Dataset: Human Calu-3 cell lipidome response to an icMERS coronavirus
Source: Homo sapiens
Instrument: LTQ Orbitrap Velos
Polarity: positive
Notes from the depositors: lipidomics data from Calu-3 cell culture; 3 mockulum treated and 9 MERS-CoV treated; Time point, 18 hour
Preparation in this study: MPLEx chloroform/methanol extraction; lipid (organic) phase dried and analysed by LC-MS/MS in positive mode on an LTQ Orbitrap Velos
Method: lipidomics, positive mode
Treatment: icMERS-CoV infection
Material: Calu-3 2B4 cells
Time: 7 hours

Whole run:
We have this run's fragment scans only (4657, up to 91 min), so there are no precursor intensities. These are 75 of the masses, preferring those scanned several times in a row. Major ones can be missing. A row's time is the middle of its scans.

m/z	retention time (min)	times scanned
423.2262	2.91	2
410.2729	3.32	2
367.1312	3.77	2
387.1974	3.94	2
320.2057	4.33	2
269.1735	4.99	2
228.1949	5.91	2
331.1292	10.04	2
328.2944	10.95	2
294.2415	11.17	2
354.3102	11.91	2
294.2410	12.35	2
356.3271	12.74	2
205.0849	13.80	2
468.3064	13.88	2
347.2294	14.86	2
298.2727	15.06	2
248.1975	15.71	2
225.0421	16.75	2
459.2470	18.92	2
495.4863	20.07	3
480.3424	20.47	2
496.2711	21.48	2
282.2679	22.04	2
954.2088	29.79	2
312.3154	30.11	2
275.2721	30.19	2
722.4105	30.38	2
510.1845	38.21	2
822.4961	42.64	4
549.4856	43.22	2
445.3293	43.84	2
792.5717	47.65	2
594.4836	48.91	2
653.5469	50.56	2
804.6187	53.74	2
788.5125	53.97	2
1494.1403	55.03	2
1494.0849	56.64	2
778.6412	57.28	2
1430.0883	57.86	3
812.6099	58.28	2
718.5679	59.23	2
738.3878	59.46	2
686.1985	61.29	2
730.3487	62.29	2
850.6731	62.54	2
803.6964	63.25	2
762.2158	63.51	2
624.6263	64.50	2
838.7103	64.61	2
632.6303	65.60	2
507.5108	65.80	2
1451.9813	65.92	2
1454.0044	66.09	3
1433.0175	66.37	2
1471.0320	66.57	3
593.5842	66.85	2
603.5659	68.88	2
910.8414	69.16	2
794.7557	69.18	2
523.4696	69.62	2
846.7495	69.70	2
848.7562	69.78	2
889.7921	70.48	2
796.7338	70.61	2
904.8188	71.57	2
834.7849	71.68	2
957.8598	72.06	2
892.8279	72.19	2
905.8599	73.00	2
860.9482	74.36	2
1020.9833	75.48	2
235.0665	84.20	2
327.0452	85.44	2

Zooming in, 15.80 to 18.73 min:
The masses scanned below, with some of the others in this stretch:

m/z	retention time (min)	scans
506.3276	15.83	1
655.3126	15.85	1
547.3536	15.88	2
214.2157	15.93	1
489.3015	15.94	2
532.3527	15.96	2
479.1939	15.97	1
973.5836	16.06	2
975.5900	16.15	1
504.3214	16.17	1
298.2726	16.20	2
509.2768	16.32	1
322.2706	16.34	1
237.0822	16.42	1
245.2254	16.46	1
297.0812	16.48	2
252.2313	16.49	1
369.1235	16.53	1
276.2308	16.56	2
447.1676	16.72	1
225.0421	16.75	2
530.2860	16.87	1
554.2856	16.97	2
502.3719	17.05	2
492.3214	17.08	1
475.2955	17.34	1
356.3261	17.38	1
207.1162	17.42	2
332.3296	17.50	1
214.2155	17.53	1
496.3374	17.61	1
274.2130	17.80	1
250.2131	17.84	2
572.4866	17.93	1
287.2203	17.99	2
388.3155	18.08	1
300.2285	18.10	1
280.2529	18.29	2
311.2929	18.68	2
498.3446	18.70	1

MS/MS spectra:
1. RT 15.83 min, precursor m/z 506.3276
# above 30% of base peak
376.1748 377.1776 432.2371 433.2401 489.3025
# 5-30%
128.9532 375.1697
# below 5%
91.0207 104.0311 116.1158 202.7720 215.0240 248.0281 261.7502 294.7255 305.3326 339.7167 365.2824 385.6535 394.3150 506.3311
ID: Candidate ion formulas, none certain: C29H48NO4S+ 0.53. Assuming C29H48NO4S+: assigned product ions: 489.3025 C29H45O4S+, 433.2401 C25H37O4S+, 377.1776 C21H29O4S+. Losses from the precursor: NH3 to 489.3025.

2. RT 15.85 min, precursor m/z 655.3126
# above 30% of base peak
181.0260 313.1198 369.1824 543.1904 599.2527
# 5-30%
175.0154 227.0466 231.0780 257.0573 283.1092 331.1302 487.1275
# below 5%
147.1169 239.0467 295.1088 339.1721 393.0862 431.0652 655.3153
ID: Candidate ion formulas, none certain: C33H53O9P2+ 0.28; C40H44N2NaO5+ 0.22. Losses from the precursor: C4H8 to 599.2527.

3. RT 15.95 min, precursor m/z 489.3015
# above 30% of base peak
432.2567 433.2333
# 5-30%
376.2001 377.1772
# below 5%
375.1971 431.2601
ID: Best ion formula, uncertain: C29H44O4P+. What was isolated is the M+2 isotope of that ion.

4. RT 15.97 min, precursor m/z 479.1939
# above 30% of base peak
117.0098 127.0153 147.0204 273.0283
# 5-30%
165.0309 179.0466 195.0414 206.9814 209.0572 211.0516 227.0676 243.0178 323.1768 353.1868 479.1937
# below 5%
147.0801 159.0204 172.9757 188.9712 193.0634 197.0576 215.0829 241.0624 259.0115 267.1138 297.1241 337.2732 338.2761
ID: Likely formula C21H36O8P2 ([M+H]+, ion C21H37O8P2+).
Fragment ions: m/z 479.1937 precursor; m/z 353.1868 C19H30O4P+; m/z 323.1768 C18H28O3P+; m/z 273.0283 C7H15O7P2+; m/z 243.0178 C6H13O6P2+; m/z 211.0516 C10H12O3P+; m/z 209.0572 C7H14O5P+; m/z 206.9814 C2H9O7P2+; m/z 195.0414 C6H12O5P+; m/z 179.0466 C6H12O4P+; m/z 165.0309 C5H10O4P+; m/z 159.0204 C6H8O3P+; m/z 147.0204 C5H8O3P+; m/z 127.0153 C2H8O4P+
Possible structures for C21H36O8P2 [M+H]+ (probability): COP(=O)(OC)OCC1(CO)COP(Oc2ccc(C(C)(C)C)cc2C(C)(C)C)OC1 (in silico) (0.13); something else (0.87)

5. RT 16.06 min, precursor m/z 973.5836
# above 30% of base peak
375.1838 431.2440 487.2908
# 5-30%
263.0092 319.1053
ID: Best ion formula, uncertain: C58H87O8P2+. A better scan would help confirm this.

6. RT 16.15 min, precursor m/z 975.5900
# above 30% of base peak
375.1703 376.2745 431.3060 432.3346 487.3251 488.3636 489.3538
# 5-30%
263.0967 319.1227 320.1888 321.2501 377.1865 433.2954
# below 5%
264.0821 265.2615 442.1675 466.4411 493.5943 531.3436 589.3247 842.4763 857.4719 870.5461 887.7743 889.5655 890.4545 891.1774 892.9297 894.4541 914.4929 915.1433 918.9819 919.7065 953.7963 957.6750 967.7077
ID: Best ion formula, uncertain: C58H87O8P2+. What was isolated is the M+2 isotope of that ion.

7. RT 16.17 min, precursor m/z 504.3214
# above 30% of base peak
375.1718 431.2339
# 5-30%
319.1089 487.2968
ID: Best ion formula, uncertain: C29H47NO4P+.
Fragment ions: m/z 487.2968 C29H44O4P+ loss of NH3; m/z 431.2339 C25H36O4P+ loss of C4H11N; m/z 375.1718 C21H28O4P+; m/z 319.1089 C17H20O4P+
Possible structures for C29H43O4P [M+NH4]+ (probability): CC(C)(C)c1cc2c(c(C(C)(C)C)c1)OP(=O)(O)Oc1c(cc(C(C)(C)C)cc1C(C)(C)C)C2 (0.47); something else (0.53)

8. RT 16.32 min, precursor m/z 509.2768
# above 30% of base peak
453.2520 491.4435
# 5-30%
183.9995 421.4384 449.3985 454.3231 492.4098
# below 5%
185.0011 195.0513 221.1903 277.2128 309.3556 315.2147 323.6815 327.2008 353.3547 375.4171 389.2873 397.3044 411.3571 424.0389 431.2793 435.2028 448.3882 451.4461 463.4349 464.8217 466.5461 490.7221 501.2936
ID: Likely formula C29H43O4P ([M+Na]+, ion C29H43NaO4P+). Likely class: Organic phosphoric acids and derivatives. Another ion of the same compound would help confirm this.
Fragment ions: m/z 453.2520 C26H39NaO3P+ loss of C3H4O

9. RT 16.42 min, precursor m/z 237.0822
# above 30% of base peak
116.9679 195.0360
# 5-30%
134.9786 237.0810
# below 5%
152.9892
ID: Reads as inorganic or metal-containing ion.

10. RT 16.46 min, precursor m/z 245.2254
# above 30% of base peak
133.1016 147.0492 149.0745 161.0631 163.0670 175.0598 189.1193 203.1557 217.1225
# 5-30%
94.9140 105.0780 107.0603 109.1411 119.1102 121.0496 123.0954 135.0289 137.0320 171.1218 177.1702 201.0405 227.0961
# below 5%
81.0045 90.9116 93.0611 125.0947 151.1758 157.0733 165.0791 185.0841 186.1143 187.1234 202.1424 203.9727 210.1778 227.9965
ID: The ion is C18H29+. A better scan would help confirm this. Some main peaks are unassigned, so the spectrum may be mixed.

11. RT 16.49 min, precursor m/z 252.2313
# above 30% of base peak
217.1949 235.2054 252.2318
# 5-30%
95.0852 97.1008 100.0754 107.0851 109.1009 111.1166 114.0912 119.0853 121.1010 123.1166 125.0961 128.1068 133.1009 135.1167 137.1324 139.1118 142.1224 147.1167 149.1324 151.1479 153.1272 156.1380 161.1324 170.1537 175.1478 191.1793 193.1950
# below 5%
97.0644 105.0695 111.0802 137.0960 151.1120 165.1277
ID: Likely formula C16H29NO ([M+H]+, ion C16H30NO+). Likely class: Fatty Acyls.
Fragment ions: m/z 252.2318 precursor; m/z 235.2054 C16H27O+ loss of NH3; m/z 217.1949 C16H25+ loss of H2O + NH3; m/z 193.1950 C14H25+ loss of C2H5NO; m/z 191.1793 C14H23+ loss of C2H7NO; m/z 175.1478 C13H19+; m/z 170.1537 C10H20NO+ loss of C6H10; m/z 165.1277 C11H17O+ loss of C5H13N; m/z 156.1380 C9H18NO+ loss of C7H12; m/z 153.1272 C10H17O+ loss of C6H13N; m/z 151.1479 C11H19+; m/z 151.1120 C10H15O+; m/z 149.1324 C11H17+; m/z 142.1224 C8H16NO+; m/z 139.1118 C9H15O+; m/z 137.1324 C10H17+; m/z 137.0960 C9H13O+; m/z 135.1167 C10H15+; m/z 133.1009 C10H13+; m/z 128.1068 C7H14NO+; m/z 125.0961 C8H13O+; m/z 123.1166 C9H15+; m/z 121.1010 C9H13+; m/z 119.0853 C9H11+; m/z 114.0912 C6H12NO+; m/z 111.1166 C8H15+; m/z 111.0802 C7H11O+; m/z 109.1009 C8H13+; m/z 107.0851 C8H11+; m/z 105.0695 C8H9+; m/z 100.0754 C5H10NO+; m/z 97.1008 C7H13+; m/z 97.0644 C6H9O+; m/z 95.0852 C7H11+

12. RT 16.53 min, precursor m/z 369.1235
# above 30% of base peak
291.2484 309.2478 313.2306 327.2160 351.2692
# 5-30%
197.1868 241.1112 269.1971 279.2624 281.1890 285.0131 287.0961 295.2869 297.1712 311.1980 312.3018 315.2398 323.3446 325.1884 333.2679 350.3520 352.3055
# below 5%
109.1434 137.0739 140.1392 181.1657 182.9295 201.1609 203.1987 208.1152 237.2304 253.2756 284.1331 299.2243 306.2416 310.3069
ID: Best ion formula, uncertain: C21H22O4P+. A better scan would help confirm this.

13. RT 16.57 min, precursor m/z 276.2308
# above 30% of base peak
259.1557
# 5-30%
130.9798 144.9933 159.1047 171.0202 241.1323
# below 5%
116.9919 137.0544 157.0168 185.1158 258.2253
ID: The ion is C18H30NO+. A better scan would help confirm this. Some main peaks are unassigned, so the spectrum may be mixed.

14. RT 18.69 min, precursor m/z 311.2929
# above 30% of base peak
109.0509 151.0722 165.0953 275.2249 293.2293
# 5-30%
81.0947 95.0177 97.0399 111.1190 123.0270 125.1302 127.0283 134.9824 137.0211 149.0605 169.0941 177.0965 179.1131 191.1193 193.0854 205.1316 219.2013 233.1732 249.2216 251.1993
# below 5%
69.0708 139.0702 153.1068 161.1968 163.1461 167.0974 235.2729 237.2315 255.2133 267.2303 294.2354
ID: Best ion formula, uncertain: C20H39O2+. Some main peaks are unassigned, so the spectrum may be mixed.

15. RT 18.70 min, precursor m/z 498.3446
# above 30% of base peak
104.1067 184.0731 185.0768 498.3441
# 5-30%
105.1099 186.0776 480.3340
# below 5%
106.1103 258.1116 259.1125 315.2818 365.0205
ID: Best ion formula, uncertain: C24H51NO7P+. Likely class: Glycerophospholipids. What was isolated is the M+2 isotope of that ion.

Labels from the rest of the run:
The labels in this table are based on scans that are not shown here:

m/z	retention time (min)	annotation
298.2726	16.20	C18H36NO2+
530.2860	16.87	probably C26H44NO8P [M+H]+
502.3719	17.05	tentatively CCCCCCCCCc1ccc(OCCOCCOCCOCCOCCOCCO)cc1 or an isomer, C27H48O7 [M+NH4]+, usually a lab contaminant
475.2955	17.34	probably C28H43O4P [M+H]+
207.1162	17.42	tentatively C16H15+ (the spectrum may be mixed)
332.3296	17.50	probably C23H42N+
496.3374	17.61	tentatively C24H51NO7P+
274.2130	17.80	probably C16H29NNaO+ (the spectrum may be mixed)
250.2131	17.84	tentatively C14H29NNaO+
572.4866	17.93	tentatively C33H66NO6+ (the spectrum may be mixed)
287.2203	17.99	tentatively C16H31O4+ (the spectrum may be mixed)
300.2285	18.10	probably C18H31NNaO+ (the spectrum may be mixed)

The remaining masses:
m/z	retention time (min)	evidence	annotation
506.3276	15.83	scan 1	unknown
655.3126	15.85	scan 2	unknown
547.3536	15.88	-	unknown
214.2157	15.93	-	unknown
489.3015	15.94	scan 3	perhaps an isotope peak of C29H44O4P+
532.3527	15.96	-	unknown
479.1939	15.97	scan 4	probably C21H36O8P2 [M+H]+
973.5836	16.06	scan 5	tentatively C58H87O8P2+
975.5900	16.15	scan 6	perhaps an isotope peak of C58H87O8P2+
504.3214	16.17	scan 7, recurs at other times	tentatively C29H47NO4P+ (perhaps background, or a peak's tail)
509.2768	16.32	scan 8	probably C29H43O4P [M+Na]+
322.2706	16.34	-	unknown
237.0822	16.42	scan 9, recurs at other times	probably an inorganic or metal-containing ion (perhaps background, or a peak's tail)
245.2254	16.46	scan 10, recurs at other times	probably C18H29+ (the spectrum may be mixed) (perhaps background, or a peak's tail)
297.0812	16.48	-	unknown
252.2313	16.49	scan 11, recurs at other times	probably C16H29NO [M+H]+ (perhaps background, or a peak's tail)
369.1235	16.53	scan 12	tentatively C21H22O4P+
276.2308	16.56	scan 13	probably C18H30NO+ (the spectrum may be mixed)
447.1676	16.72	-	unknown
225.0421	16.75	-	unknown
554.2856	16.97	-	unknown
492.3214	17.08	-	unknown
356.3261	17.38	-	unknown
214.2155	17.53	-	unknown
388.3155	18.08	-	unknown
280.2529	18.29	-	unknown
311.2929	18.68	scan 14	tentatively C20H39O2+ (the spectrum may be mixed)
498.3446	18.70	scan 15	perhaps an isotope peak of C24H51NO7P+